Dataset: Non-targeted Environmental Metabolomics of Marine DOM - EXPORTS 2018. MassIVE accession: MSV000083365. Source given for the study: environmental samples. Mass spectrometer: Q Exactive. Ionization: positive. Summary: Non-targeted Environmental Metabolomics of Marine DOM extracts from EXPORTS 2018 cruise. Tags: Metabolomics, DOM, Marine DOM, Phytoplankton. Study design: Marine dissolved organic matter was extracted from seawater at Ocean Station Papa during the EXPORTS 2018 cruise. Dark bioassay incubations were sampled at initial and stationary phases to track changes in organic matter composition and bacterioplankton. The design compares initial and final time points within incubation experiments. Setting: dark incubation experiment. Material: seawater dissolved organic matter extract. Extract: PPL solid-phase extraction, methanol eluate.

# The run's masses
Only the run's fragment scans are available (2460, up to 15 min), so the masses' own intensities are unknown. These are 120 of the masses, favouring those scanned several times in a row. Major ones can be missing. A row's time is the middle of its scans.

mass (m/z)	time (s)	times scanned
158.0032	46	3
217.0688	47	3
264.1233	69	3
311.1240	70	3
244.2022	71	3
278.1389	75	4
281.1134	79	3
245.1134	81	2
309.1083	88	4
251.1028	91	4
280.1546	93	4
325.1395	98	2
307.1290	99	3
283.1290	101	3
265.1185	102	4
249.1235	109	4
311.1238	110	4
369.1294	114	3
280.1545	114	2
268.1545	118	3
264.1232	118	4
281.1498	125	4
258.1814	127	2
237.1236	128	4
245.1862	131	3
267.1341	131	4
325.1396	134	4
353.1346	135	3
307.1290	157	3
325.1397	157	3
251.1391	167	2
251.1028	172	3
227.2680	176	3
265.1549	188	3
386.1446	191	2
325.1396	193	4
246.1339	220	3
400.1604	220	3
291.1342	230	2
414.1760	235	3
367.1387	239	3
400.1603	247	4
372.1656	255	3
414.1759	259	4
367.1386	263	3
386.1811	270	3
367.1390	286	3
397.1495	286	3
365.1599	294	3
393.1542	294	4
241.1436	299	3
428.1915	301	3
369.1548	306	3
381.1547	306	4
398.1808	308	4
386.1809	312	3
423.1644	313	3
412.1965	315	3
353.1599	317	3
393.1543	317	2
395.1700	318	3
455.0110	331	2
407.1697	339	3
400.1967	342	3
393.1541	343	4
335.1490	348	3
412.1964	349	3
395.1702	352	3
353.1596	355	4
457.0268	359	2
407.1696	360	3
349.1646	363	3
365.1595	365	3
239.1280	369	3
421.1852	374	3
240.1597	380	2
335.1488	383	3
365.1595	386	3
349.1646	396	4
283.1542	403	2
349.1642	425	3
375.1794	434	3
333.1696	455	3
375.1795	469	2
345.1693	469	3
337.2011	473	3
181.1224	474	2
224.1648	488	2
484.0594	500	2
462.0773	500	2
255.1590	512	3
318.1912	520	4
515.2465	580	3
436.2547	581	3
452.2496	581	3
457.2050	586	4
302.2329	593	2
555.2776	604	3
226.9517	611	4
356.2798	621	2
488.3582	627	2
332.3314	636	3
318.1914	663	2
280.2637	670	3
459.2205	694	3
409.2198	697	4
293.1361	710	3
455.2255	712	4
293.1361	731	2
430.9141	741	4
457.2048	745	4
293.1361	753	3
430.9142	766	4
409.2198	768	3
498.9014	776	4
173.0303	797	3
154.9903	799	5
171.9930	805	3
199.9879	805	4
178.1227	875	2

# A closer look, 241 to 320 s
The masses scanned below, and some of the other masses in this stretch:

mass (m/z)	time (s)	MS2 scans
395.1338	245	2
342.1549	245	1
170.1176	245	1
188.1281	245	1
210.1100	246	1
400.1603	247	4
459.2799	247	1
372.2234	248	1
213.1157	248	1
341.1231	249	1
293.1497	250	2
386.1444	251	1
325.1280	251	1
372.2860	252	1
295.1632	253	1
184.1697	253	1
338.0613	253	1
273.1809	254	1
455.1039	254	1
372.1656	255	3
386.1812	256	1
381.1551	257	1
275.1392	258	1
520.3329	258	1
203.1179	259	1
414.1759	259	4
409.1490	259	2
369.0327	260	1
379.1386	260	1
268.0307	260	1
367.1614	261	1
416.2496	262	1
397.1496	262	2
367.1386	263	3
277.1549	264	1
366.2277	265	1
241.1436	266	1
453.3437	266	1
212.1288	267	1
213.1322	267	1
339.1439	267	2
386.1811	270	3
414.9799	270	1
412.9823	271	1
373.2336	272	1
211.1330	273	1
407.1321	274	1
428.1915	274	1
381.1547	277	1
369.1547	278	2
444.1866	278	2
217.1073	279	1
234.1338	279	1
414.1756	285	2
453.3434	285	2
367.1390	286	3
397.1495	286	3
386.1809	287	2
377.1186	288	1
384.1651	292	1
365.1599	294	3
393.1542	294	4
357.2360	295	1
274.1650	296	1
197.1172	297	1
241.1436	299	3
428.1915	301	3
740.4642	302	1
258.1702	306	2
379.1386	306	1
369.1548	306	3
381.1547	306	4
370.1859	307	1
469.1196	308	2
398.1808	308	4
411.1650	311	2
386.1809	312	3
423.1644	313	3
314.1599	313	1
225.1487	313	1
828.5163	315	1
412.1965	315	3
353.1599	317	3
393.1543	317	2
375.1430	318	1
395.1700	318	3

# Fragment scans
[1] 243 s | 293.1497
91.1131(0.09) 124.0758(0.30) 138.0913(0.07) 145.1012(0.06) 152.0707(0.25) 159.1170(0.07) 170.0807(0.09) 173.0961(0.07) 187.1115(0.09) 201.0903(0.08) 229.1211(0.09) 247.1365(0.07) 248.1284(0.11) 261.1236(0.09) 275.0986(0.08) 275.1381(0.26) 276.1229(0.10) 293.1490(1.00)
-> Likely formula C15H20N2O4 ([M+H]+, ion C15H21N2O4+). Estimated probability 0.81.
Assigned peaks: 124.0758: C7H10NO+ | 138.0913: C8H12NO+ | 145.1012: C11H13+ | 152.0707: C8H10NO2+ | 159.1170: C12H15+ | 170.0807: C8H12NO3+ | 173.0961: C12H13O+ | 187.1115: C13H15O+ | 201.0903: C13H13O2+ | 248.1284: C14H18NO3+ | 261.1236: C14H17N2O3+ | 276.1229: C15H18NO4+ | 293.1490: C15H21N2O4+ (precursor)

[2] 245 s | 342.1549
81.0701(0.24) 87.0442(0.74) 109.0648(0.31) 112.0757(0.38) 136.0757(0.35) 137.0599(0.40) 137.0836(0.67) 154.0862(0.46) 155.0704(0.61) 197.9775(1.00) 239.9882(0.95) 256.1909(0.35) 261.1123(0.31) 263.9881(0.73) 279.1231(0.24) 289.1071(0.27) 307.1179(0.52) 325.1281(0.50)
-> Composition C16H24NO7+; not identified further. Estimated probability 0.99.
Assigned peaks: 81.0701: C6H9+ | 87.0442: C4H7O2+ | 109.0648: C7H9O+ | 137.0599: C8H9O2+ | 154.0862: C8H12NO2+ | 155.0704: C8H11O3+ | 261.1123: C15H17O4+ | 279.1231: C15H19O5+ | 289.1071: C16H17O5+ | 307.1179: C16H19O6+ | 325.1281: C16H21O7+

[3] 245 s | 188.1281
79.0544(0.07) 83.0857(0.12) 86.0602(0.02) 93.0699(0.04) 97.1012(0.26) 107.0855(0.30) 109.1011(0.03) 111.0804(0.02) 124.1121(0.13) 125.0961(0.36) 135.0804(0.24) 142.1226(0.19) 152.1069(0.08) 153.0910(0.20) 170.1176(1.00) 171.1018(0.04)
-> [M+H]+ of C9H17NO3; best candidate, uncertain: 9-amino-9-oxononanoic acid, NC(=O)CCCCCCCC(=O)O. Estimated probability 0.53.
Assigned peaks: 79.0544: C6H7+ | 83.0857: C6H11+ | 93.0699: C7H9+ | 97.1012: C7H13+ | 107.0855: C8H11+ | 124.1121: C8H14N+ | 125.0961: C8H13O+ | 135.0804: C9H11O+ | 142.1226: C8H16NO+ | 152.1069: C9H14NO+ | 153.0910: C9H13O2+ | 170.1176: C9H16NO2+ | 171.1018: C9H15O3+
Ranked candidates for C9H17NO3 [M+H]+: 0.53 9-amino-9-oxononanoic acid, NC(=O)CCCCCCCC(=O)O | 0.07 8-amino-7-oxononanoic acid, CC(N)C(=O)CCCCCC(=O)O | 0.05 8-amino-2-methyl-8-oxooctanoic acid, CC(CCCCCC(N)=O)C(=O)O | 0.35 not listed

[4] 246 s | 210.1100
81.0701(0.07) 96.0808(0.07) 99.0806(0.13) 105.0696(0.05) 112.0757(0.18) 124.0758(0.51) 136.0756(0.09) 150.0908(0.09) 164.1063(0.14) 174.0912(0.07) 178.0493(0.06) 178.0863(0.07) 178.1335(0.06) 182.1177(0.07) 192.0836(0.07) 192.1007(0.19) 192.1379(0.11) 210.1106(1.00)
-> Appears at about the same time as scan 3, and the two masses fit one molecule, C9H17NO3, as [M+H]+ there and [M+Na]+ here. That would make the ion C9H17NNaO3+.
Assigned peaks: 81.0701: C6H9+ | 96.0808: C6H10N+ | 99.0806: C6H11O+ | 105.0696: C8H9+ | 112.0757: C6H10NO+ | 124.0758: C7H10NO+ | 136.0756: C8H10NO+ | 150.0908: C9H12NO+ | 210.1106: C9H17NNaO3+ (precursor)

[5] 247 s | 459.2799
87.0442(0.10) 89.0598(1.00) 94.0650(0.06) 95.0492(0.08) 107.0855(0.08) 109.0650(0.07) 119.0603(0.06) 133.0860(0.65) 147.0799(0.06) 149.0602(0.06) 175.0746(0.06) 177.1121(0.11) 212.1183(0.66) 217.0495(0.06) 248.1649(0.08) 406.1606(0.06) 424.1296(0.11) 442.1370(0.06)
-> [M+H]+ of C20H42O11; best candidate, uncertain: decaethylene glycol, OCCOCCOCCOCCOCCOCCOCCOCCOCCOCCO. Estimated probability 0.69. Class: Organooxygen compounds.
Assigned peaks: 87.0442: C4H7O2+ | 89.0598: C4H9O2+ | 95.0492: C6H7O+ | 107.0855: C8H11+ | 109.0650: C7H9O+ | 133.0860: C6H13O3+ | 147.0799: C10H11O+ | 149.0602: C9H9O2+ | 175.0746: C11H11O2+ | 177.1121: C8H17O4+
Ranked candidates for C20H42O11 [M+H]+: 0.69 decaethylene glycol, OCCOCCOCCOCCOCCOCCOCCOCCOCCOCCO | 0.31 not listed

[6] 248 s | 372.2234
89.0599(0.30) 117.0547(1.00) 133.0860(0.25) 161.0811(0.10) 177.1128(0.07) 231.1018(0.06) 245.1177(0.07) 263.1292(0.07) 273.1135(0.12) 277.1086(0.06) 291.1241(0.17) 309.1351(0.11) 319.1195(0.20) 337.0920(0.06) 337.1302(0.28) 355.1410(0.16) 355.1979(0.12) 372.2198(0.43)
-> Tentatively COC(=O)COCCOCCOCCOCCOCCOCCO or a related isomer (C15H30O9, [M+NH4]+). Estimated probability 0.51. Class: Carboxylic acids and derivatives.
Assigned peaks: 89.0599: C4H9O2+ | 117.0547: C5H9O3+ | 133.0860: C6H13O3+ | 161.0811: C7H13O4+ | 177.1128: C8H17O4+ | 372.2198: C15H34NO9+ (precursor)
Ranked candidates for C15H30O9 [M+NH4]+: 0.17 COC(=O)COCCOCCOCCOCCOCCOCCO | 0.04 O=C(O)CCOCCOCCOCCOCCOCCOCCO | 0.79 not listed

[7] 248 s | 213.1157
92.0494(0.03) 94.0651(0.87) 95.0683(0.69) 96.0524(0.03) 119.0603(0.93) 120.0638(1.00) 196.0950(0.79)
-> By mass alone: 94.0651 C6H8N+. No formula scored well. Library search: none.

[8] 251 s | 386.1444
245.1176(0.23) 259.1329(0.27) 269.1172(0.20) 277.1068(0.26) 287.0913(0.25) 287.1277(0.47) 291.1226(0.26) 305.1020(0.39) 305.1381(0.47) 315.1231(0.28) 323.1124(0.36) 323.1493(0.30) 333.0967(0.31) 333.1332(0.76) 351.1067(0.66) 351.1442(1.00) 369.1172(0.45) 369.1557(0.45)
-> Likely formula C17H20O9 ([M+NH4]+, ion C17H24NO9+). Estimated probability 0.93.
Assigned peaks: 245.1176: C15H17O3+ | 259.1329: C16H19O3+ | 277.1068: C15H17O5+ | 287.0913: C16H15O5+ | 291.1226: C16H19O5+ | 305.1020: C16H17O6+ | 323.1124: C16H19O7+ | 333.0967: C17H17O7+ | 351.1067: C17H19O8+ | 369.1172: C17H21O9+

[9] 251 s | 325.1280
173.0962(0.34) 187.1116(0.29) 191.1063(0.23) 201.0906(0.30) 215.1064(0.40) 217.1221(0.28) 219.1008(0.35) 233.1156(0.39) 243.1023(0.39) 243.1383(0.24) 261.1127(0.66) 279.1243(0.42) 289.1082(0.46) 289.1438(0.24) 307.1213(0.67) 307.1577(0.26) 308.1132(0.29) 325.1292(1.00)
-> Likely formula C16H20O7 ([M+H]+, ion C16H21O7+). Estimated probability 0.84.
Assigned peaks: 173.0962: C12H13O+ | 187.1116: C13H15O+ | 191.1063: C12H15O2+ | 201.0906: C13H13O2+ | 215.1064: C14H15O2+ | 217.1221: C14H17O2+ | 219.1008: C13H15O3+ | 243.1023: C15H15O3+ | 261.1127: C15H17O4+ | 289.1082: C16H17O5+ | 325.1292: C16H21O7+ (precursor)

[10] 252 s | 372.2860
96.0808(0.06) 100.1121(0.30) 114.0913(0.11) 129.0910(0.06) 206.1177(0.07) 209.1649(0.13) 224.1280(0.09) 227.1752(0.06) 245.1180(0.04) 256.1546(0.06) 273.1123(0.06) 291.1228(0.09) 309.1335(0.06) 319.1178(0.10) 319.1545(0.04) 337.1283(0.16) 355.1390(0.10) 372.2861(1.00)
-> Tentative composition C19H38N3O4+.

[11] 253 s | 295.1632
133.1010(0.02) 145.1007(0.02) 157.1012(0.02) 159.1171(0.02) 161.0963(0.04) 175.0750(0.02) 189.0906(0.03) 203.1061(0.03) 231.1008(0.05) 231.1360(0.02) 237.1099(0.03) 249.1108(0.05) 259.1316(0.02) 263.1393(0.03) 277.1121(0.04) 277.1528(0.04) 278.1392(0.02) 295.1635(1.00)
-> Likely formula C13H24N2O4 ([M+Na]+, ion C13H24N2NaO4+). Another ion of the same compound would help confirm this. Estimated probability 0.90.
Assigned peaks: 133.1010: C10H13+ | 145.1007: C11H13+ | 157.1012: C12H13+ | 159.1171: C12H15+ | 161.0963: C11H13O+ | 175.0750: C11H11O2+ | 189.0906: C12H13O2+ | 203.1061: C13H15O2+ | 237.1099: C11H18NaO4+ | 249.1108: C12H18NaO4+ | 277.1528: C13H22N2NaO3+ | 295.1635: C13H24N2NaO4+ (precursor)

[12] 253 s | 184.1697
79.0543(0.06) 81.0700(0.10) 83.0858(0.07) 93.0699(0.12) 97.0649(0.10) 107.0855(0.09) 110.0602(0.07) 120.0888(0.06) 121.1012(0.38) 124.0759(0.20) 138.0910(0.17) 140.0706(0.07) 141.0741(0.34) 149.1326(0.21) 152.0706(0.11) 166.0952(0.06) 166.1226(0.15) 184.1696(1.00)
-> Composition C11H22NO+; not identified further.

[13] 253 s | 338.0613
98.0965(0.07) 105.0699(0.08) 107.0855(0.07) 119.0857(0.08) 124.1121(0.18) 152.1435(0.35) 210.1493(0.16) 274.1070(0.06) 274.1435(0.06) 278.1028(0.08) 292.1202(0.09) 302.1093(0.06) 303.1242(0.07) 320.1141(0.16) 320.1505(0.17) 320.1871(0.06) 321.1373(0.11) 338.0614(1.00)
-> By mass alone: 124.1121 C8H14N+, 119.0857 C9H11+, 107.0855 C8H11+, 105.0699 C8H9+, 98.0965 C6H12N+. No formula scored well. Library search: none.

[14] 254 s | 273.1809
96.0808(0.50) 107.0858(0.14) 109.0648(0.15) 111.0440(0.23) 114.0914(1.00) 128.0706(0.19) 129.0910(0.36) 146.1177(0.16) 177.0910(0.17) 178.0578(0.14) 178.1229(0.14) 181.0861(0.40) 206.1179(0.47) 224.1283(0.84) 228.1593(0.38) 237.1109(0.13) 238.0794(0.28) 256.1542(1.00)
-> Elutes with scan 11, and together they fit one molecule, C13H24N2O4, as [M+Na]+ there and [M+H]+ here. The ion is then C13H25N2O4+.
Assigned peaks: 96.0808: C6H10N+ | 107.0858: C8H11+ | 109.0648: C7H9O+ | 111.0440: C6H7O2+ | 114.0914: C6H12NO+ | 128.0706: C6H10NO2+ | 129.0910: C7H13O2+ | 146.1177: C7H16NO2+ | 177.0910: C11H13O2+ | 178.1229: C11H16NO+ | 181.0861: C10H13O3+ | 206.1179: C12H16NO2+ | 224.1283: C12H18NO3+ | 228.1593: C12H22NO3+ | 256.1542: C13H22NO4+
Ranked candidates for C13H24N2O4 [M+H]+: 0.19 COC(=O)CCCCCNC(=O)CCCCC(N)=O (in silico) | 0.81 not listed

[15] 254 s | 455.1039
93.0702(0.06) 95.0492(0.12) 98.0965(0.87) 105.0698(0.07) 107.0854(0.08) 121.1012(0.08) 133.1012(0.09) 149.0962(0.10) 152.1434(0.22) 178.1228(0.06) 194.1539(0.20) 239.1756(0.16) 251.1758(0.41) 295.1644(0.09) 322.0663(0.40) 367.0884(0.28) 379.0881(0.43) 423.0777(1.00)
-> Losses from the precursor: CH4O to 423.0777. By mass alone: 152.1434 C10H18N+, 149.0962 C10H13O+, 133.1012 C10H13+, 121.1012 C9H13+, 107.0854 C8H11+, 105.0698 C8H9+, 98.0965 C6H12N+, 95.0492 C6H7O+, 93.0702 C7H9+. No formula scored well. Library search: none.

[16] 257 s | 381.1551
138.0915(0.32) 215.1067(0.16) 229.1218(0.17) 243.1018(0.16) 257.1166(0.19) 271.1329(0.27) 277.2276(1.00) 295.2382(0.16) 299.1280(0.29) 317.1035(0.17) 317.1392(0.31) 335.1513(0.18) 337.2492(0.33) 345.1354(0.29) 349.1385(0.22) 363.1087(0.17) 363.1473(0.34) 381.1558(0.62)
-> Composition C19H25O8+; not identified further. A better scan would help confirm this.

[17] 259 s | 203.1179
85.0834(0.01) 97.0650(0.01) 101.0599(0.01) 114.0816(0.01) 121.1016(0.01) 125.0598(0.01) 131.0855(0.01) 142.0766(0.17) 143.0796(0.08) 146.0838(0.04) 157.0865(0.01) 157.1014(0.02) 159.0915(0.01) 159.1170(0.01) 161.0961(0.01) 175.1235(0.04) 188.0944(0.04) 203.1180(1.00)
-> Losses from the precursor: CO to 175.1235. By mass alone: 159.0915 C10H11N2+, 157.1014 C12H13+, 131.0855 C10H11+, 97.0650 C6H9O+. No formula scored well. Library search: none.

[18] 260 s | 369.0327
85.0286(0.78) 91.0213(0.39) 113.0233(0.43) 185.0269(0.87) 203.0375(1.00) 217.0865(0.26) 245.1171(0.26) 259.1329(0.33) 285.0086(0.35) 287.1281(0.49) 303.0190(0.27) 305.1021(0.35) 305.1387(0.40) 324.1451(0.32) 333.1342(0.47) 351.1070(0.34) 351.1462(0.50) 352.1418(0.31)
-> By mass alone: 113.0233 C5H5O3+, 85.0286 C4H5O2+. No formula scored well. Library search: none.

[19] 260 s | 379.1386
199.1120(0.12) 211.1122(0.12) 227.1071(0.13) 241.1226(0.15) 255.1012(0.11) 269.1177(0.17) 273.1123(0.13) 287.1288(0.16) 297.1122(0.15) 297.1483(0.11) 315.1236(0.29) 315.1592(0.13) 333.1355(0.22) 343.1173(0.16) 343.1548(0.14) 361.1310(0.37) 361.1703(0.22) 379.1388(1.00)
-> Composition C19H23O8+; not identified further. Estimated probability 0.98.
Assigned peaks: 199.1120: C14H15O+ | 211.1122: C15H15O+ | 227.1071: C15H15O2+ | 241.1226: C16H17O2+ | 255.1012: C16H15O3+ | 269.1177: C17H17O3+ | 273.1123: C16H17O4+ | 287.1288: C17H19O4+ | 297.1122: C18H17O4+ | 315.1236: C18H19O5+ | 343.1173: C19H19O6+ | 379.1388: C19H23O8+ (precursor)

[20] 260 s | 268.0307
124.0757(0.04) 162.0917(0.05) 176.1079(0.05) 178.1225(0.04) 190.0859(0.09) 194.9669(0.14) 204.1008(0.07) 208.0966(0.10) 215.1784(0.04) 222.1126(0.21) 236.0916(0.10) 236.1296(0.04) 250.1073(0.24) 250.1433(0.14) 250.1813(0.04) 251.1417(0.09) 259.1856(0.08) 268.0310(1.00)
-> No formula scored well. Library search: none.

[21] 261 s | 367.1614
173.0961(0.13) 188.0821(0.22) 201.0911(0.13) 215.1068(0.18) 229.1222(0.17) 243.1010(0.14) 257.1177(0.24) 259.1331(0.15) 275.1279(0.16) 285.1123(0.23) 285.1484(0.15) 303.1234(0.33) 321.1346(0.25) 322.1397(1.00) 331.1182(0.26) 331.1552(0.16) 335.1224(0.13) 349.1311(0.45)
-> Tentative composition C16H23N4O6+. A better scan would help confirm this.

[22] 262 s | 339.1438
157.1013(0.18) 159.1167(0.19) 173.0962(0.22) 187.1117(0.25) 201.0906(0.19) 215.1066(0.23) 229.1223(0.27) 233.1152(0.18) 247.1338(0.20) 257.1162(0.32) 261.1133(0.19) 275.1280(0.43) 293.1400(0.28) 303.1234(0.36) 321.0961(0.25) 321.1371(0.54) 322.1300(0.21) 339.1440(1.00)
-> Likely formula C17H22O7 ([M+H]+, ion C17H23O7+). Estimated probability 0.94.
Assigned peaks: 157.1013: C12H13+ | 159.1167: C12H15+ | 173.0962: C12H13O+ | 187.1117: C13H15O+ | 201.0906: C13H13O2+ | 215.1066: C14H15O2+ | 229.1223: C15H17O2+ | 247.1338: C15H19O3+ | 261.1133: C15H17O4+ | 275.1280: C16H19O4+ | 303.1234: C17H19O5+ | 339.1440: C17H23O7+ (precursor)

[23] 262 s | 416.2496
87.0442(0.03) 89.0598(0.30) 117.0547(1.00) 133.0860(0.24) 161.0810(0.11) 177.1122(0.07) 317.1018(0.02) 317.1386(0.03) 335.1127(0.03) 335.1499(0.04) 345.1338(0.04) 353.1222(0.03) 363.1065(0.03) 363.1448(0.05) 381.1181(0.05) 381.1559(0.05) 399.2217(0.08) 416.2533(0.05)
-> Tentatively COC(=O)COCCOCCOCCOCCOCCOCCOCCO or a related isomer (C17H34O10, [M+NH4]+). Estimated probability 0.52. Class: Carboxylic acids and derivatives.
Assigned peaks: 89.0598: C4H9O2+ | 117.0547: C5H9O3+ | 133.0860: C6H13O3+ | 161.0810: C7H13O4+ | 177.1122: C8H17O4+ | 399.2217: C17H35O10+ | 416.2533: C17H38NO10+ (precursor)
Ranked candidates for C17H34O10 [M+NH4]+: 0.38 COC(=O)COCCOCCOCCOCCOCCOCCOCCO | 0.62 not listed

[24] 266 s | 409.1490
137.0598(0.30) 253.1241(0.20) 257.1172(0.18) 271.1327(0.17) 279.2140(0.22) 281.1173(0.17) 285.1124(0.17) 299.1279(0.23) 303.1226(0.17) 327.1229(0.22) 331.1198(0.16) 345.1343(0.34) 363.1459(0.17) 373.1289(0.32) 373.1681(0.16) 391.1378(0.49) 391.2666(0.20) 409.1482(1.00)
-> Tentatively Eurycomanone, C=C1C(O)C2(O)OCC34C(CC5C(C)=CC(=O)C(O)C5(C)C23)OC(=O)C(O)C14O or a related isomer (C20H24O9, [M+H]+). Estimated probability 0.62.
Assigned peaks: 137.0598: C8H9O2+ | 257.1172: C16H17O3+ | 271.1327: C17H19O3+ | 281.1173: C18H17O3+ | 285.1124: C17H17O4+ | 299.1279: C18H19O4+ | 303.1226: C17H19O5+ | 327.1229: C19H19O5+ | 345.1343: C19H21O6+ | 373.1289: C20H21O7+ | 391.1378: C20H23O8+ | 409.1482: C20H25O9+ (precursor)
Ranked candidates for C20H24O9 [M+H]+: 0.09 Eurycomanone, C=C1C(O)C2(O)OCC34C(CC5C(C)=CC(=O)C(O)C5(C)C23)OC(=O)C(O)C14O | 0.04 CC1=CC(=O)C(O)C2(C)C1CC1OC(=O)C(O)C3(O)C(C)C4(O)C(=O)OCC13C42 | 0.87 not listed

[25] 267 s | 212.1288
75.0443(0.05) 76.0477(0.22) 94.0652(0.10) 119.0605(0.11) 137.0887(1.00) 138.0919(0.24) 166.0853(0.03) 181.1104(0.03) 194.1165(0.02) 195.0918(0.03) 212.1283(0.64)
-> Tentative composition C11H18NO3+. A better scan would help confirm this. Some main peaks are unassigned, so the spectrum may be mixed.

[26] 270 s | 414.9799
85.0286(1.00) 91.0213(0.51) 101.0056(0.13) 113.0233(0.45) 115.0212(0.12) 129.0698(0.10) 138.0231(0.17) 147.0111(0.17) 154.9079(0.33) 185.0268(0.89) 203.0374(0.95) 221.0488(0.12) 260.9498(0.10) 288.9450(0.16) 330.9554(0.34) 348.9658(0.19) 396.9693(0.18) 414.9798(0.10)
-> Losses from the precursor: H2O to 396.9693. By mass alone: 129.0698 C10H9+, 113.0233 C5H5O3+, 85.0286 C4H5O2+. No formula scored well. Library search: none.

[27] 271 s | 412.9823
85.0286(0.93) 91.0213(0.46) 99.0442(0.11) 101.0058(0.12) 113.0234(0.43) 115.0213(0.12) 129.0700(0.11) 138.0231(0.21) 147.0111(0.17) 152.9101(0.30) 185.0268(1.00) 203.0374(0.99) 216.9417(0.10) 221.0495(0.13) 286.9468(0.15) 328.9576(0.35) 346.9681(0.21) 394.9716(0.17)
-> Likely metal adduct ion. Estimated probability 0.55.

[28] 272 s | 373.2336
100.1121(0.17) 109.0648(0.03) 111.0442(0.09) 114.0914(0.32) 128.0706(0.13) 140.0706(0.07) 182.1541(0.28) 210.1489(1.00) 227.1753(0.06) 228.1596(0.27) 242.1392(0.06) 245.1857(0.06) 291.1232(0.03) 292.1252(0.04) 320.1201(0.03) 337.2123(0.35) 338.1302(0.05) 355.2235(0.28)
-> Tentatively O=C(O)CCCCC(=O)NCCCCCCNC(=O)CCCCC(=O)O or a related isomer (C18H32N2O6, [M+H]+). Estimated probability 0.51.
Assigned peaks: 100.1121: C6H14N+ | 111.0442: C6H7O2+ | 114.0914: C6H12NO+ | 128.0706: C6H10NO2+ | 140.0706: C7H10NO2+ | 182.1541: C11H20NO+ | 210.1489: C12H20NO2+ | 227.1753: C12H23N2O2+ | 228.1596: C12H22NO3+ | 242.1392: C12H20NO4+ | 245.1857: C12H25N2O3+ | 337.2123: C18H29N2O4+ | 355.2235: C18H31N2O5+
Ranked candidates for C18H32N2O6 [M+H]+: 0.25 O=C(O)CCCCC(=O)NCCCCCCNC(=O)CCCCC(=O)O | 0.75 not listed

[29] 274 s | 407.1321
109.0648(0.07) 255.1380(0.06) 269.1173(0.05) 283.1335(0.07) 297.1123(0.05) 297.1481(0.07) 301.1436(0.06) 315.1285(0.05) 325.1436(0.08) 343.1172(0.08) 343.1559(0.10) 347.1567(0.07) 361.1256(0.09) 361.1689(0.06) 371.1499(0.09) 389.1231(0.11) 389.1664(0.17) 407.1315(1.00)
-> Losses from the precursor: CH2O2 to 361.1256, CH2O2 + H2O to 343.1172. By mass alone: 109.0648 C7H9O+. No formula scored well. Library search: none.

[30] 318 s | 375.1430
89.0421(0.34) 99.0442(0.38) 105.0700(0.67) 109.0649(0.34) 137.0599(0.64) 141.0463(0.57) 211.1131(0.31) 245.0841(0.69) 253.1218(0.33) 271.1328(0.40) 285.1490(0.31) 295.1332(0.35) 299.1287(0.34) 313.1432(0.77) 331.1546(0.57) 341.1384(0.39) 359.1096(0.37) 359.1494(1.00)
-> Likely formula C18H24O7 ([M+Na]+, ion C18H24NaO7+). Another ion of the same compound would help confirm this. Estimated probability 0.72.
Assigned peaks: 99.0442: C5H7O2+ | 105.0700: C8H9+ | 109.0649: C7H9O+ | 137.0599: C8H9O2+ | 253.1218: C17H17O2+ | 271.1328: C17H19O3+ | 299.1287: C18H19O4+ | 359.1096: C17H20NaO7+

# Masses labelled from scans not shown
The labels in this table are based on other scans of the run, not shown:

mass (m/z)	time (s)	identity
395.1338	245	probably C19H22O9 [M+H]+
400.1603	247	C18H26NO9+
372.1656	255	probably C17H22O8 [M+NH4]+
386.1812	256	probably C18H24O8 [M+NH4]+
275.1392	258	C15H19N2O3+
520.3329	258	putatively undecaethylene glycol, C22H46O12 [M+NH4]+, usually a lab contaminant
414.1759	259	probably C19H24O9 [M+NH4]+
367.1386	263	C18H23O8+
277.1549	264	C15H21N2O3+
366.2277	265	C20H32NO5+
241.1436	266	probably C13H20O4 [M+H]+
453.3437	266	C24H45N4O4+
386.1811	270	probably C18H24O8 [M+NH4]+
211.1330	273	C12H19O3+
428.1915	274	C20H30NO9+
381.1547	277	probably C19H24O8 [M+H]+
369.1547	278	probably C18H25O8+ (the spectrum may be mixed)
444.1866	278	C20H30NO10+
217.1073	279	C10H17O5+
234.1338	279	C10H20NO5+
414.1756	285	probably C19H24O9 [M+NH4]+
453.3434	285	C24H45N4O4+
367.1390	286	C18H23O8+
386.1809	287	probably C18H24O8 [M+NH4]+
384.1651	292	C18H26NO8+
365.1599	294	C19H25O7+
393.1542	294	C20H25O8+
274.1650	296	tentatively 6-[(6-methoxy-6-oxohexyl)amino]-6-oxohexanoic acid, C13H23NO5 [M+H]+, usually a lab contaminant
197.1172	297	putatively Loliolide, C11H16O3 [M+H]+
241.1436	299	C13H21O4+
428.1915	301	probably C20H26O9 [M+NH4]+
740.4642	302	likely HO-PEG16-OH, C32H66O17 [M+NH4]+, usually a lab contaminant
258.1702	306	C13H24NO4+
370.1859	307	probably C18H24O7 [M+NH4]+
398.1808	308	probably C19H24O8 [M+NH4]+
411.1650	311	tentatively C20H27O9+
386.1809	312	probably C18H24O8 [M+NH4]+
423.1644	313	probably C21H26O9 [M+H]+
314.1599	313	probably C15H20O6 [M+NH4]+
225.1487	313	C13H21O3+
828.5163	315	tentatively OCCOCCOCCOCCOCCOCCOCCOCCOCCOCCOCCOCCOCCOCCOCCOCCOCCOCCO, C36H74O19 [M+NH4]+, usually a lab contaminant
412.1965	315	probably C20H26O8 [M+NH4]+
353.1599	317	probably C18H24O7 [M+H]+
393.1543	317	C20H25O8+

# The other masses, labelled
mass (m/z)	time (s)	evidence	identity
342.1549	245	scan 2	C16H24NO7+
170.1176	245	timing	probably [M+H-H2O]+ of the molecule that gives 188.1281 (tentatively 9-amino-9-oxononanoic acid)
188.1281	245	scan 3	tentatively 9-amino-9-oxononanoic acid, C9H17NO3 [M+H]+
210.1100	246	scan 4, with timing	probably [M+Na]+ of the molecule that gives 188.1281 (tentatively 9-amino-9-oxononanoic acid)
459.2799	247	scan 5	tentatively decaethylene glycol, C20H42O11 [M+H]+, usually a lab contaminant
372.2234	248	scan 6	tentatively COC(=O)COCCOCCOCCOCCOCCOCCO or an isomer, C15H30O9 [M+NH4]+, usually a lab contaminant
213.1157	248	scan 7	not assigned
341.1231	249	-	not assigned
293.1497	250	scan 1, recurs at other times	probably C15H20N2O4 [M+H]+ (perhaps background, or a peak's tail)
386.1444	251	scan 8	probably C17H20O9 [M+NH4]+
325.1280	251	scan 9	probably C16H20O7 [M+H]+
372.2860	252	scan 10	tentatively C19H38N3O4+
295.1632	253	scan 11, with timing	probably [M+Na]+ of the molecule that gives 273.1809 (C13H24N2O4)
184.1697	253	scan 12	probably C11H22NO+
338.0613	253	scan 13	not assigned
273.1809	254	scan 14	probably C13H24N2O4 [M+H]+
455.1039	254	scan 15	not assigned
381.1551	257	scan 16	probably C19H25O8+
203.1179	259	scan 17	not assigned
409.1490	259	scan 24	tentatively Eurycomanone or an isomer, C20H24O9 [M+H]+
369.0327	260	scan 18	not assigned
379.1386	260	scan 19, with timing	probably [M+H-H2O]+ of the molecule that gives 414.1759 (C19H24O9)
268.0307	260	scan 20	not assigned
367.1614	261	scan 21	tentatively C16H23N4O6+
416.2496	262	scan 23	tentatively COC(=O)COCCOCCOCCOCCOCCOCCOCCO or an isomer, C17H34O10 [M+NH4]+, usually a lab contaminant
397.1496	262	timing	probably [M+H]+ of the molecule that gives 414.1759 (C19H24O9)
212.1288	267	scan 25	tentatively C11H18NO3+ (the spectrum may be mixed)
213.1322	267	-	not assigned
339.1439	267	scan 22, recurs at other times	probably C17H22O7 [M+H]+ (perhaps background, or a peak's tail)
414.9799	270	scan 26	not assigned
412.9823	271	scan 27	probably a metal adduct ion
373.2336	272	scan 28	tentatively O=C(O)CCCCC(=O)NCCCCCCNC(=O)CCCCC(=O)O or an isomer, C18H32N2O6 [M+H]+, usually a lab contaminant
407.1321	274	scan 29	not assigned
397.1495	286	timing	probably [M+H]+ of the molecule that gives 414.1756 (C19H24O9)
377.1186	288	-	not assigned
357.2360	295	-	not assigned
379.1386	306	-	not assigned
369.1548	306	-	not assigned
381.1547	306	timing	probably [M+H]+ of the molecule that gives 398.1808 (C19H24O8)
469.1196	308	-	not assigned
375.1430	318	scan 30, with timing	probably [M+Na]+ of the molecule that gives 353.1599 (C18H24O7)
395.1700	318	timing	probably [M+H]+ of the molecule that gives 412.1965 (C20H26O8)

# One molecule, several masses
- At 245 s, 3 masses probably come from one molecule, tentatively 9-amino-9-oxononanoic acid (C9H17NO3): 188.1281 [M+H]+, 210.1100 [M+Na]+ and 170.1176 [M+H-H2O]+.
- At 254 s, 2 masses probably come from one molecule, C13H24N2O4: 273.1809 [M+H]+ and 295.1632 [M+Na]+.
- At 259 s, 3 masses probably come from one molecule, C19H24O9: 414.1759 [M+NH4]+, 397.1496 [M+H]+ and 379.1386 [M+H-H2O]+.
- At 285 s, 2 masses probably come from one molecule, C19H24O9: 414.1756 [M+NH4]+ and 397.1495 [M+H]+.
- At 308 s, 2 masses probably come from one molecule, C19H24O8: 398.1808 [M+NH4]+ and 381.1547 [M+H]+.
- At 315 s, 2 masses probably come from one molecule, C20H26O8: 412.1965 [M+NH4]+ and 395.1700 [M+H]+.
- At 317 s, 2 masses probably come from one molecule, C18H24O7: 353.1599 [M+H]+ and 375.1430 [M+Na]+.